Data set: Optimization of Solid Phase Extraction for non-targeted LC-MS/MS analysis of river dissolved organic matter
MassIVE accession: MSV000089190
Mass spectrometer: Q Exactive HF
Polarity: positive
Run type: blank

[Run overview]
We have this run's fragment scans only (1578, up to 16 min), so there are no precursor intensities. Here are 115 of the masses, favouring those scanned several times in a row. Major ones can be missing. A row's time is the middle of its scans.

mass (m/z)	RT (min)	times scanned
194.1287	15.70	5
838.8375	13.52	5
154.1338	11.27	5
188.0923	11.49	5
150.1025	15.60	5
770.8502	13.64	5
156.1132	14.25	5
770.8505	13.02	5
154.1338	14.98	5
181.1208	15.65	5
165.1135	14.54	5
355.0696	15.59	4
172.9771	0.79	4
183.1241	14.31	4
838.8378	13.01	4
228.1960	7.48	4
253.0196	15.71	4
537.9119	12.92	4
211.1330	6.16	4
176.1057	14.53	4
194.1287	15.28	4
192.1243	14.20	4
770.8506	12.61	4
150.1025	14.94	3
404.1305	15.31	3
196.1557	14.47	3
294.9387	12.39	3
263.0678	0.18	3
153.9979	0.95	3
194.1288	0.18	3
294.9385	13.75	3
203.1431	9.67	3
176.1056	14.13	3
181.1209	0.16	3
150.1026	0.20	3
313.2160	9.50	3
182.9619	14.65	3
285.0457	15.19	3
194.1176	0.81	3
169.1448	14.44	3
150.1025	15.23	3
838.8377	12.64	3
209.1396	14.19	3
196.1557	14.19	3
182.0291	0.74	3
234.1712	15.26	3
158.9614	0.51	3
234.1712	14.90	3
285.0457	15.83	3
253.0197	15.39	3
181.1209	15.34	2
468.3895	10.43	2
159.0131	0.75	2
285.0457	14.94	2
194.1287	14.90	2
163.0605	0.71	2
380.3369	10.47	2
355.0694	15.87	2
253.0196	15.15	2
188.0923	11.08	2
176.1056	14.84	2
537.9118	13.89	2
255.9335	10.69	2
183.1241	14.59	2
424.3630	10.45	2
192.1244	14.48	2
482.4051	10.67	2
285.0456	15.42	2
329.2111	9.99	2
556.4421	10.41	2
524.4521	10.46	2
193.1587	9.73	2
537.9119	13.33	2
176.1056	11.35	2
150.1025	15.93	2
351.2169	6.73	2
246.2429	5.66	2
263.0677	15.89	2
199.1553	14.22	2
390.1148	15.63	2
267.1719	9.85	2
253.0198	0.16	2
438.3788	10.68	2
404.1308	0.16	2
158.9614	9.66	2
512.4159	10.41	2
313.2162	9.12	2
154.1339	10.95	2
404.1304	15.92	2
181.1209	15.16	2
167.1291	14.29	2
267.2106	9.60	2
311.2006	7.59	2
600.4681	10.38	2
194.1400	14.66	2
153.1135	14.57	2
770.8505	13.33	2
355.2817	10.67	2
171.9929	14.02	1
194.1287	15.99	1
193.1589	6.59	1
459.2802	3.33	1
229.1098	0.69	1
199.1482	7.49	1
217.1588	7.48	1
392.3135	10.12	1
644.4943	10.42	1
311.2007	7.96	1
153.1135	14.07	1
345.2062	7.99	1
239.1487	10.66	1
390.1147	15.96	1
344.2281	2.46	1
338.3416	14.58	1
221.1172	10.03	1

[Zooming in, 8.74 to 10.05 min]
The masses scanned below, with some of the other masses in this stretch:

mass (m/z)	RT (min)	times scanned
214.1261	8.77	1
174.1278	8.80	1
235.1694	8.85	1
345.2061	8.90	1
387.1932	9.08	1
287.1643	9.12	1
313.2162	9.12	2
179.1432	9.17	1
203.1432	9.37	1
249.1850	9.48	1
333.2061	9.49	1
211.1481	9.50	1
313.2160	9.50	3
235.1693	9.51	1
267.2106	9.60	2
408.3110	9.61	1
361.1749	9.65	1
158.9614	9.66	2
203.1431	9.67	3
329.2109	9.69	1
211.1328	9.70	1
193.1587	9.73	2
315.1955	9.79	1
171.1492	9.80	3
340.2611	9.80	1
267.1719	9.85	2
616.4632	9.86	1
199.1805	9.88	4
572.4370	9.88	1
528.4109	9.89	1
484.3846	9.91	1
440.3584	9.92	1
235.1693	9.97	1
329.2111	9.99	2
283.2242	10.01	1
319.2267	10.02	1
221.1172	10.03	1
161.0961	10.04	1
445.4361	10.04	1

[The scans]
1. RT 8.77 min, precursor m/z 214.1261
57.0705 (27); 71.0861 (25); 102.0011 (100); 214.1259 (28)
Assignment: Octhilinone, CCCCCCCCn1sccc1=O; C11H19NOS, [M+H]+. No standard was run. Confidence 0.97.
Chance of each structure for C11H19NOS [M+H]+: Octhilinone, CCCCCCCCn1sccc1=O, p=0.97; something else, p=0.03
Peak assignments: m/z 57.0705 C4H9+ (*CCCC); m/z 71.0861 C5H11+ (*CCCCC); m/z 102.0011 C3H4NOS+; m/z 214.1259 C11H20NOS+ (precursor)

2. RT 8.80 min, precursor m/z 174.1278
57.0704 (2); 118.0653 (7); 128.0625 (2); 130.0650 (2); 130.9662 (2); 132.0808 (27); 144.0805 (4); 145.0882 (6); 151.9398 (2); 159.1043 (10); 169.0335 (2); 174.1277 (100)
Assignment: [M+H]+ of 2,2,4-Trimethyl-1,2-dihydroquinoline (C12H15N); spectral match. CC1=CC(C)(C)Nc2ccccc21.
Peak assignments: m/z 118.0653 C8H8N+ loss of C4H8; m/z 132.0808 C9H10N+ loss of C3H6; m/z 144.0805 C10H10N+ loss of C2H6; m/z 145.0882 C10H11N+•; m/z 159.1043 C11H13N+•; m/z 174.1277 C12H16N+ (precursor)

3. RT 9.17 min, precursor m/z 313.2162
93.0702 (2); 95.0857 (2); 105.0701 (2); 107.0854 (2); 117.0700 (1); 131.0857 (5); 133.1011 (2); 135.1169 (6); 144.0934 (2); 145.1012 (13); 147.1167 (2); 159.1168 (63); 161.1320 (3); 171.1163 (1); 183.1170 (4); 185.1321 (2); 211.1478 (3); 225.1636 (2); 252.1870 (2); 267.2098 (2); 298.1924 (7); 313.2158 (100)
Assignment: Composition C21H29O2+; not identified further. Confidence 1.00.
Peak assignments: m/z 131.0857 C10H11+; m/z 135.1169 C10H15+; m/z 145.1012 C11H13+; m/z 159.1168 C12H15+; m/z 161.1320 C12H17+; m/z 183.1170 C14H15+; m/z 211.1478 C16H19+; m/z 298.1924 C20H26O2+•; m/z 313.2158 C21H29O2+ (precursor)

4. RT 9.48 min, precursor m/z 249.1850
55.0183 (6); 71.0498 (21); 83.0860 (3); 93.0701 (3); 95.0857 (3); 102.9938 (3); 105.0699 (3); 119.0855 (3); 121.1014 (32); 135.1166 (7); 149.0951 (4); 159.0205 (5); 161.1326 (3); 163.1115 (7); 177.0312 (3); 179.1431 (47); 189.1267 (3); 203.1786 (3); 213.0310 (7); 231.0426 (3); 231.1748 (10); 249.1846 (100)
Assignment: Composition C16H25O2+; not identified further. Confidence 0.99.
Peak assignments: m/z 55.0183 C3H3O+; m/z 71.0498 C4H7O+; m/z 83.0860 C6H11+; m/z 93.0701 C7H9+; m/z 95.0857 C7H11+; m/z 105.0699 C8H9+; m/z 119.0855 C9H11+; m/z 121.1014 C9H13+; m/z 135.1166 C10H15+; m/z 161.1326 C12H17+ loss of C4H8O2; m/z 163.1115 C11H15O+ loss of C5H10O; m/z 179.1431 C12H19O+ loss of C4H6O; m/z 189.1267 C13H17O+ loss of C3H8O; m/z 231.1748 C16H23O+ loss of H2O; m/z 249.1846 C16H25O2+ (precursor)

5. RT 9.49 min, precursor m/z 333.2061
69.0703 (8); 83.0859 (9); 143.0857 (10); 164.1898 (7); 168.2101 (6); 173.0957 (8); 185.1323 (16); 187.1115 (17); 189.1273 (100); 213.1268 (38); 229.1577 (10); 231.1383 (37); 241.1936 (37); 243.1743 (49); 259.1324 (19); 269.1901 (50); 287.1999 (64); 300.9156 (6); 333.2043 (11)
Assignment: C20H29O4+; most likely C20H28O4 as [M+H]+. No structure assigned. Confidence 0.97.
Peak assignments: m/z 69.0703 C5H9+; m/z 83.0859 C6H11+; m/z 143.0857 C11H11+; m/z 173.0957 C12H13O+; m/z 185.1323 C14H17+; m/z 187.1115 C13H15O+; m/z 189.1273 C13H17O+; m/z 213.1268 C15H17O+; m/z 231.1383 C15H19O2+; m/z 243.1743 C17H23O+ loss of C3H6O3; m/z 259.1324 C16H19O3+ loss of C4H10O; m/z 269.1901 C19H25O+ loss of CH2O2 + H2O; m/z 287.1999 C19H27O2+ loss of CH2O2; m/z 333.2043 C20H29O4+ (precursor)

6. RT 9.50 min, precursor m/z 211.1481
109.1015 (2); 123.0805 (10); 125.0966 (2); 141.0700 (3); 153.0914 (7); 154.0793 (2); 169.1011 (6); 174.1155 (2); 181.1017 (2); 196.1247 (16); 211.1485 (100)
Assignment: Composition C16H19+; not identified further. Possibly formed in the source. Confidence 0.97.
Peak assignments: m/z 109.1015 C8H13+; m/z 141.0700 C11H9+ loss of C5H10; m/z 169.1011 C13H13+ loss of C3H6; m/z 181.1017 C14H13+ loss of C2H6; m/z 196.1247 C15H16+•; m/z 211.1485 C16H19+ (precursor)

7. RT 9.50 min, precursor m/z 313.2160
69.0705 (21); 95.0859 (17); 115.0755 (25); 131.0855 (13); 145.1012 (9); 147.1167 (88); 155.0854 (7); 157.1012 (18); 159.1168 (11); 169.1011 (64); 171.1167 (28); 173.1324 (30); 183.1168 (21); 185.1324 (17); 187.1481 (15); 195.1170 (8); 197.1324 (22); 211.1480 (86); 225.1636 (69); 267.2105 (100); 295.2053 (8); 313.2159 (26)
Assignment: Composition C21H29O2+; not identified further. Confidence 1.00. Likely class: Prenol lipids.
Peak assignments: m/z 69.0705 C5H9+; m/z 95.0859 C7H11+; m/z 115.0755 C6H11O2+; m/z 131.0855 C10H11+; m/z 145.1012 C11H13+; m/z 147.1167 C11H15+; m/z 155.0854 C12H11+; m/z 157.1012 C12H13+; m/z 159.1168 C12H15+; m/z 169.1011 C13H13+; m/z 171.1167 C13H15+; m/z 173.1324 C13H17+; m/z 183.1168 C14H15+; m/z 185.1324 C14H17+; m/z 187.1481 C14H19+; m/z 195.1170 C15H15+; m/z 197.1324 C15H17+; m/z 211.1480 C16H19+; m/z 225.1636 C17H21+ loss of C4H8O2; m/z 267.2105 C20H27+ loss of CH2O2; m/z 295.2053 C21H27O+ loss of H2O; m/z 313.2159 C21H29O2+ (precursor)

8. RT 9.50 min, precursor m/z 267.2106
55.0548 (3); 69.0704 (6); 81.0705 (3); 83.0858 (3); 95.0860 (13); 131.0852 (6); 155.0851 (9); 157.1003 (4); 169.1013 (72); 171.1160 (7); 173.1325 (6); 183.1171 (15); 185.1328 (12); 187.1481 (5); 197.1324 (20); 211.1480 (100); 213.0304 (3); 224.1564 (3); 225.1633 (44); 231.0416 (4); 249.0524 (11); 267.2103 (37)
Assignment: Composition C20H27+; not identified further. Confidence 1.00.
Peak assignments: m/z 69.0704 C5H9+; m/z 95.0860 C7H11+; m/z 131.0852 C10H11+; m/z 155.0851 C12H11+; m/z 169.1013 C13H13+ loss of C7H14; m/z 173.1325 C13H17+ loss of C7H10; m/z 183.1171 C14H15+ loss of C6H12; m/z 185.1328 C14H17+ loss of C6H10; m/z 187.1481 C14H19+ loss of C6H8; m/z 197.1324 C15H17+ loss of C5H10; m/z 211.1480 C16H19+ loss of C4H8; m/z 225.1633 C17H21+ loss of C3H6; m/z 267.2103 C20H27+ (precursor)

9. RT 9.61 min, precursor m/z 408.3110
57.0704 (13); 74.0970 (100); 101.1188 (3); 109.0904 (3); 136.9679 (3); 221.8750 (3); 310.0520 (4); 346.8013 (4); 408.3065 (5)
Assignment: Composition C24H42NO4+; not identified further. Confidence 1.00.
Chance of each structure for C24H38O4 [M+NH4]+: Diisooctyl phthalate, CC(C)CCCCCOC(=O)c1ccccc1C(=O)OCCCCCC(C)C, p=0.16; Bis(2-ethylhexyl) terephthalate, CCCCC(CC)COC(=O)c1ccc(C(=O)OCC(CC)CCCC)cc1, p=0.03; something else, p=0.81
Peak assignments: m/z 57.0704 C4H9+; m/z 74.0970 C4H12N+; m/z 408.3065 C24H42NO4+ (precursor)

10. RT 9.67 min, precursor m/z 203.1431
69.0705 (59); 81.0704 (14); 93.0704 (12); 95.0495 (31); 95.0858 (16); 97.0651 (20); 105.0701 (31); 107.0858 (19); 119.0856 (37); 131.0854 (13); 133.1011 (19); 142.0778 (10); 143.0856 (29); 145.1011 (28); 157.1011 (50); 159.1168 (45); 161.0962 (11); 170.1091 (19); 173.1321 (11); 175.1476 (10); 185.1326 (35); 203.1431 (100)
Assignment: Composition C14H19O+; not identified further. Confidence 1.00.
Peak assignments: m/z 69.0705 C5H9+; m/z 81.0704 C6H9+; m/z 93.0704 C7H9+; m/z 95.0495 C6H7O+; m/z 95.0858 C7H11+; m/z 97.0651 C6H9O+; m/z 105.0701 C8H9+ loss of C6H10O; m/z 107.0858 C8H11+ loss of C6H8O; m/z 119.0856 C9H11+ loss of C5H8O; m/z 131.0854 C10H11+ loss of C4H8O; m/z 133.1011 C10H13+ loss of C4H6O; m/z 142.0778 C11H10+•; m/z 143.0856 C11H11+ loss of C3H8O; m/z 145.1011 C11H13+ loss of C3H6O; m/z 157.1011 C12H13+ loss of C2H6O; m/z 159.1168 C12H15+ loss of C2H4O; m/z 161.0962 C11H13O+ loss of C3H6; m/z 170.1091 C13H14+•; m/z 173.1321 C13H17+ loss of CH2O; m/z 175.1476 C13H19+ loss of CO; m/z 185.1326 C14H17+ loss of H2O; m/z 203.1431 C14H19O+ (precursor)

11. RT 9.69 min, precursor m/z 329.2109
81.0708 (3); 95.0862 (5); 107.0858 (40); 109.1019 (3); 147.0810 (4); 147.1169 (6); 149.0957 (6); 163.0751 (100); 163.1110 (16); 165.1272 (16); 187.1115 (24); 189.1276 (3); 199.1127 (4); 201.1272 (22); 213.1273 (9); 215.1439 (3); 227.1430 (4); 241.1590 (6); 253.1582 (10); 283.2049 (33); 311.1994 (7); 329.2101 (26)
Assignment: Composition C21H29O3+; not identified further. Confidence 1.00.
Peak assignments: m/z 95.0862 C7H11+; m/z 107.0858 C8H11+; m/z 147.0810 C10H11O+; m/z 147.1169 C11H15+; m/z 149.0957 C10H13O+; m/z 163.0751 C10H11O2+; m/z 163.1110 C11H15O+; m/z 165.1272 C11H17O+; m/z 187.1115 C13H15O+; m/z 199.1127 C14H15O+; m/z 201.1272 C14H17O+; m/z 213.1273 C15H17O+; m/z 227.1430 C16H19O+; m/z 241.1590 C17H21O+ loss of C4H8O2; m/z 253.1582 C18H21O+ loss of C3H8O2; m/z 329.2101 C21H29O3+ (precursor)

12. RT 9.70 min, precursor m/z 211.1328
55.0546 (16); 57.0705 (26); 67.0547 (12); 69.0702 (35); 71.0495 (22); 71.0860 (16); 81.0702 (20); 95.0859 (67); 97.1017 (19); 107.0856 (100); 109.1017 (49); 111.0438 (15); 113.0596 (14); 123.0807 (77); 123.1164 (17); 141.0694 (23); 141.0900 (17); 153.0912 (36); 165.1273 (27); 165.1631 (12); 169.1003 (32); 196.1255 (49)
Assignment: Composition C12H19O3+; not identified further. Confidence 1.00.
Peak assignments: m/z 55.0546 C4H7+; m/z 57.0705 C4H9+; m/z 67.0547 C5H7+; m/z 69.0702 C5H9+; m/z 71.0495 C4H7O+; m/z 71.0860 C5H11+; m/z 81.0702 C6H9+; m/z 95.0859 C7H11+; m/z 97.1017 C7H13+; m/z 107.0856 C8H11+; m/z 109.1017 C8H13+; m/z 111.0438 C6H7O2+; m/z 113.0596 C6H9O2+ loss of C6H10O; m/z 123.0807 C8H11O+ loss of C4H8O2; m/z 123.1164 C9H15+ loss of C3H4O3; m/z 141.0694 C11H9+; m/z 153.0912 C9H13O2+ loss of C3H6O; m/z 165.1273 C11H17O+ loss of CH2O2

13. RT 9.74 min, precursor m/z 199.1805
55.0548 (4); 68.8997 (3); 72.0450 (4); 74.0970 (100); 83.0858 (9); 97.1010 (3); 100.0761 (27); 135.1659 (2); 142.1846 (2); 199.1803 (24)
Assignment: C11H23N2O+; most likely C11H22N2O as [M+H]+. No structure assigned. Confidence 0.96. Likely class: Organic carbonic acids and derivatives.
Chance of each structure for C11H22N2O [M+H]+: 3-cyclohexyl-1,1-diethylurea, CCN(CC)C(=O)NC1CCCCC1, p=0.20; something else, p=0.80
Peak assignments: m/z 55.0548 C4H7+; m/z 72.0450 C3H6NO+; m/z 74.0970 C4H12N+; m/z 83.0858 C6H11+; m/z 100.0761 C5H10NO+ loss of C6H13N; m/z 199.1803 C11H23N2O+ (precursor)

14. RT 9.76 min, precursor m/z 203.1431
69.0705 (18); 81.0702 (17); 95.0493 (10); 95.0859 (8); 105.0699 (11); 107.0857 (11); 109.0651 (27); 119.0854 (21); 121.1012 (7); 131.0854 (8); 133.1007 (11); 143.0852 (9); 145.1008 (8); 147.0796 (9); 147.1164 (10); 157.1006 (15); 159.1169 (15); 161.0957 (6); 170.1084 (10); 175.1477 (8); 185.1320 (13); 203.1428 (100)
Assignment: Composition C14H19O+; not identified further. Confidence 1.00.
Peak assignments: m/z 69.0705 C5H9+; m/z 81.0702 C6H9+; m/z 95.0493 C6H7O+; m/z 95.0859 C7H11+; m/z 105.0699 C8H9+ loss of C6H10O; m/z 107.0857 C8H11+ loss of C6H8O; m/z 109.0651 C7H9O+ loss of C7H10; m/z 119.0854 C9H11+ loss of C5H8O; m/z 121.1012 C9H13+ loss of C5H6O; m/z 131.0854 C10H11+ loss of C4H8O; m/z 133.1007 C10H13+ loss of C4H6O; m/z 143.0852 C11H11+ loss of C3H8O; m/z 145.1008 C11H13+ loss of C3H6O; m/z 147.0796 C10H11O+ loss of C4H8; m/z 147.1164 C11H15+ loss of C3H4O; m/z 157.1006 C12H13+ loss of C2H6O; m/z 159.1169 C12H15+ loss of C2H4O; m/z 161.0957 C11H13O+ loss of C3H6; m/z 170.1084 C13H14+•; m/z 175.1477 C13H19+ loss of CO; m/z 185.1320 C14H17+ loss of H2O; m/z 203.1428 C14H19O+ (precursor)

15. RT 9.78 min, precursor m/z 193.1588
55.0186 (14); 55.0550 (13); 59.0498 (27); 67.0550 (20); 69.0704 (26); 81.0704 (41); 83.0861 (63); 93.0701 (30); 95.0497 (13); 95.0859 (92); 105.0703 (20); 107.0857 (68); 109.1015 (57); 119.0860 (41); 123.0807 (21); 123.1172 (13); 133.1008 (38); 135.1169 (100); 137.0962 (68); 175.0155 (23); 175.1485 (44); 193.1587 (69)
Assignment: C13H21O+; most likely C13H20O as [M+H]+. No structure assigned. Confidence 0.80.
Chance of each structure for C13H20O [M+H]+: beta-ionone, CC(=O)C=CC1=C(C)CCCC1(C)C, p=0.29; 2-methyl-3-(2,6,6-trimethylcyclohex-2-en-1-yl)prop-2-enal, CC(C=O)=CC1C(C)=CCCC1(C)C, p=0.04; 3a,6-dimethyl-6a-propan-2-yl-3,4-dihydro-1H-pentalen-2-one, CC1=CCC2(C)CC(=O)CC12C(C)C, p=0.04; CC(C)=C1CCC2(C)CC(=O)CC12C, p=0.03; something else, p=0.60
Peak assignments: m/z 55.0186 C3H3O+; m/z 55.0550 C4H7+; m/z 59.0498 C3H7O+; m/z 67.0550 C5H7+; m/z 69.0704 C5H9+; m/z 81.0704 C6H9+; m/z 83.0861 C6H11+; m/z 93.0701 C7H9+; m/z 95.0497 C6H7O+ loss of C7H14; m/z 95.0859 C7H11+ loss of C6H10O; m/z 105.0703 C8H9+ loss of C5H12O; m/z 107.0857 C8H11+ loss of C5H10O; m/z 109.1015 C8H13+ loss of C5H8O; m/z 119.0860 C9H11+ loss of C4H10O; m/z 123.0807 C8H11O+ loss of C5H10; m/z 123.1172 C9H15+ loss of C4H6O; m/z 133.1008 C10H13+ loss of C3H8O; m/z 135.1169 C10H15+ loss of C3H6O; m/z 137.0962 C9H13O+ loss of C4H8; m/z 175.1485 C13H19+ loss of H2O; m/z 193.1587 C13H21O+ (precursor)

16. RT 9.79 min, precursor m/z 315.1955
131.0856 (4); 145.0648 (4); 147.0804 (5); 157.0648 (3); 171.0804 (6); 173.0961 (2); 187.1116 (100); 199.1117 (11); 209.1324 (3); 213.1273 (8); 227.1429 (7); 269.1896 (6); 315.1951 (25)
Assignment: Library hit: 1,4a-dimethyl-9-oxo-7-propan-2-yl-3,4,10,10a-tetrahydro-2H-phenanthrene-1-carboxylic acid; C20H26O3; [M+H]+; CC12CCCC(C)(C(=O)O)C1CC(=O)c1cc(C(C)C)ccc12.
Peak assignments: m/z 131.0856 C10H11+; m/z 145.0648 C10H9O+; m/z 147.0804 C10H11O+; m/z 171.0804 C12H11O+; m/z 173.0961 C12H13O+; m/z 187.1116 C13H15O+; m/z 199.1117 C14H15O+; m/z 209.1324 C16H17+; m/z 213.1273 C15H17O+; m/z 227.1429 C16H19O+ loss of C4H8O2; m/z 269.1896 C19H25O+ loss of CH2O2; m/z 315.1951 C20H27O3+ (precursor)

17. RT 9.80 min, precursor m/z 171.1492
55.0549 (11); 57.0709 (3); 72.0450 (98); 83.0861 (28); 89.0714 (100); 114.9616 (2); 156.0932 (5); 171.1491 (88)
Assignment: C9H19N2O+; most likely C9H18N2O as [M+H]+. No structure assigned. Confidence 0.90.
Chance of each structure for C9H18N2O [M+H]+: 3-Cyclohexyl-1,1-dimethylurea, CN(C)C(=O)NC1CCCCC1, p=0.24; something else, p=0.76
Peak assignments: m/z 55.0549 C4H7+; m/z 72.0450 C3H6NO+ loss of C6H13N; m/z 83.0861 C6H11+ loss of C3H8N2O; m/z 89.0714 C3H9N2O+ loss of C6H10; m/z 171.1491 C9H19N2O+ (precursor)

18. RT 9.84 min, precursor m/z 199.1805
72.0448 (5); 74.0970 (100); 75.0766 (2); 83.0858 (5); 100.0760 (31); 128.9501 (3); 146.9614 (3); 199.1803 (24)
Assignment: C11H23N2O+; most likely C11H22N2O as [M+H]+. No structure assigned. Confidence 0.96.
Chance of each structure for C11H22N2O [M+H]+: 3-cyclohexyl-1,1-diethylurea, CCN(CC)C(=O)NC1CCCCC1, p=0.20; something else, p=0.80
Peak assignments: m/z 72.0448 C3H6NO+; m/z 74.0970 C4H12N+; m/z 83.0858 C6H11+; m/z 100.0760 C5H10NO+ loss of C6H13N; m/z 199.1803 C11H23N2O+ (precursor)

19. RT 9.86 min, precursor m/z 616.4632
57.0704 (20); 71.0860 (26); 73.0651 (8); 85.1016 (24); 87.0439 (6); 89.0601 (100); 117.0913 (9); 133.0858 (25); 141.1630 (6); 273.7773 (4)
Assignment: C30H66NO11+; most likely C30H62O11 as [M+NH4]+. No structure assigned. Confidence 0.97. Likely class: Organooxygen compounds.
Chance of each structure for C30H62O11 [M+NH4]+: CCCCCCCCCCOCCOCCOCCOCCOCCOCCOCCOCCOCCOCCO, p=0.46; something else, p=0.54
Peak assignments: m/z 57.0704 C4H9+; m/z 71.0860 C5H11+; m/z 73.0651 C4H9O+; m/z 85.1016 C6H13+; m/z 87.0439 C4H7O2+; m/z 89.0601 C4H9O2+; m/z 117.0913 C6H13O2+; m/z 133.0858 C6H13O3+; m/z 141.1630 C10H21+

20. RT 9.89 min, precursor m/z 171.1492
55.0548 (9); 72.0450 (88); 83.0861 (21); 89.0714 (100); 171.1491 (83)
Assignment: C9H19N2O+; most likely C9H18N2O as [M+H]+. No structure assigned. Confidence 0.91.
Chance of each structure for C9H18N2O [M+H]+: 3-Cyclohexyl-1,1-dimethylurea, CN(C)C(=O)NC1CCCCC1, p=0.24; something else, p=0.76
Peak assignments: m/z 55.0548 C4H7+; m/z 72.0450 C3H6NO+ loss of C6H13N; m/z 83.0861 C6H11+ loss of C3H8N2O; m/z 89.0714 C3H9N2O+ loss of C6H10; m/z 171.1491 C9H19N2O+ (precursor)

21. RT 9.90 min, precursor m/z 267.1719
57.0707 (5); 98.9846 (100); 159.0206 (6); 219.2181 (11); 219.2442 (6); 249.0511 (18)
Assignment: C12H28O4P+; most likely C12H27O4P as [M+H]+. No structure assigned. Confidence 0.95. Likely class: Organic phosphoric acids and derivatives.
Chance of each structure for C12H27O4P [M+H]+: Tributyl phosphate, CCCCOP(=O)(OCCCC)OCCCC, p=0.47; Triisobutyl phosphate, CC(C)COP(=O)(OCC(C)C)OCC(C)C, p=0.06; something else, p=0.47
Peak assignments: m/z 57.0707 C4H9+; m/z 98.9846 H4O4P+

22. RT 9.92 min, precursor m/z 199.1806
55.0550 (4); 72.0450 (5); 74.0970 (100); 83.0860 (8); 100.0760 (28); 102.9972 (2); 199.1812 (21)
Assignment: C11H23N2O+; most likely C11H22N2O as [M+H]+. No structure assigned. Confidence 0.96. Likely class: Organic carbonic acids and derivatives.
Chance of each structure for C11H22N2O [M+H]+: 3-cyclohexyl-1,1-diethylurea, CCN(CC)C(=O)NC1CCCCC1, p=0.20; something else, p=0.80
Peak assignments: m/z 72.0450 C3H6NO+; m/z 74.0970 C4H12N+; m/z 83.0860 C6H11+; m/z 100.0760 C5H10NO+ loss of C6H13N; m/z 199.1812 C11H23N2O+ (precursor)

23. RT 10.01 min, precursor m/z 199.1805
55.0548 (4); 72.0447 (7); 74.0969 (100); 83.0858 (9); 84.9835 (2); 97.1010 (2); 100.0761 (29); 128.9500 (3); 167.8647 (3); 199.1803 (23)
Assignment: C11H23N2O+; most likely C11H22N2O as [M+H]+. No structure assigned. Confidence 0.96. Likely class: Organic carbonic acids and derivatives.
Chance of each structure for C11H22N2O [M+H]+: 3-cyclohexyl-1,1-diethylurea, CCN(CC)C(=O)NC1CCCCC1, p=0.20; something else, p=0.80
Peak assignments: m/z 55.0548 C4H7+; m/z 72.0447 C3H6NO+; m/z 74.0969 C4H12N+; m/z 83.0858 C6H11+; m/z 100.0761 C5H10NO+ loss of C6H13N; m/z 199.1803 C11H23N2O+ (precursor)

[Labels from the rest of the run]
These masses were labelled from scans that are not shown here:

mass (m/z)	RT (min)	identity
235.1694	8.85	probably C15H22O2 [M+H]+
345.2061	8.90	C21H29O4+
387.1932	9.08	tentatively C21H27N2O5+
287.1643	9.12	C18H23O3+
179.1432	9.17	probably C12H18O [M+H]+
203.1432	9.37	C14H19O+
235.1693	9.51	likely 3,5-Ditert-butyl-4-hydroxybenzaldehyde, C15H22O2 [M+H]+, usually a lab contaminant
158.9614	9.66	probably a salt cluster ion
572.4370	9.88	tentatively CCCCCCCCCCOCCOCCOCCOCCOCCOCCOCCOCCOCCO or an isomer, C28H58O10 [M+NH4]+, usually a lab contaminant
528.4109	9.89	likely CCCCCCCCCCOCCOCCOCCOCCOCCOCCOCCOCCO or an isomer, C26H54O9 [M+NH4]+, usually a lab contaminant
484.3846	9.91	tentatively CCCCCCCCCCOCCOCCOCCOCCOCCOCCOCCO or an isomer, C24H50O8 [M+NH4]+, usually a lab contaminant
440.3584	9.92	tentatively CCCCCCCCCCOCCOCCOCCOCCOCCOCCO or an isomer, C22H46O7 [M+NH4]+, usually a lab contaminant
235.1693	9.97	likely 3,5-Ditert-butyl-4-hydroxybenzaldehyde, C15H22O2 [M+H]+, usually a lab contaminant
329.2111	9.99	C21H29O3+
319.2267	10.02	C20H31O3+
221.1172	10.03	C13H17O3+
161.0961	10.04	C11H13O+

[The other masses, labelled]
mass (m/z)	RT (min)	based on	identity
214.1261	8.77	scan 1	Octhilinone, C11H19NOS [M+H]+, usually a lab contaminant
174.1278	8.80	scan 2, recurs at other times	putatively 2,2,4-Trimethyl-1,2-dihydroquinoline, C12H15N [M+H]+, usually a lab contaminant (perhaps background, or a peak's tail)
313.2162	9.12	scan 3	C21H29O2+
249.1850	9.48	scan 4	C16H25O2+
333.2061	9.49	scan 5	probably C20H28O4 [M+H]+
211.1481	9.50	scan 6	probably C16H19+
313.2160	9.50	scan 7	C21H29O2+
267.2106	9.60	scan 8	C20H27+
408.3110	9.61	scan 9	C24H42NO4+
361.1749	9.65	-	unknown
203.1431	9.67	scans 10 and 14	C14H19O+
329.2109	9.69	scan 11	C21H29O3+
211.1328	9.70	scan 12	C12H19O3+
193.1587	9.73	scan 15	probably C13H20O [M+H]+
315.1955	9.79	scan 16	putatively 1,4a-dimethyl-9-oxo-7-propan-2-yl-3,4,10,10a-tetrahydro-2H-phenanthrene-1-carboxylic acid, C20H26O3 [M+H]+
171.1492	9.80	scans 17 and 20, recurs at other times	probably C9H18N2O [M+H]+ (perhaps background, or a peak's tail)
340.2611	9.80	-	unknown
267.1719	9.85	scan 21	probably C12H27O4P [M+H]+
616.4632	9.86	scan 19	probably C30H62O11 [M+NH4]+, in a PEG-type series, so probably a contaminant
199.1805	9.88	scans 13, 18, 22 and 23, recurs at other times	probably C11H22N2O [M+H]+ (perhaps background, or a peak's tail)
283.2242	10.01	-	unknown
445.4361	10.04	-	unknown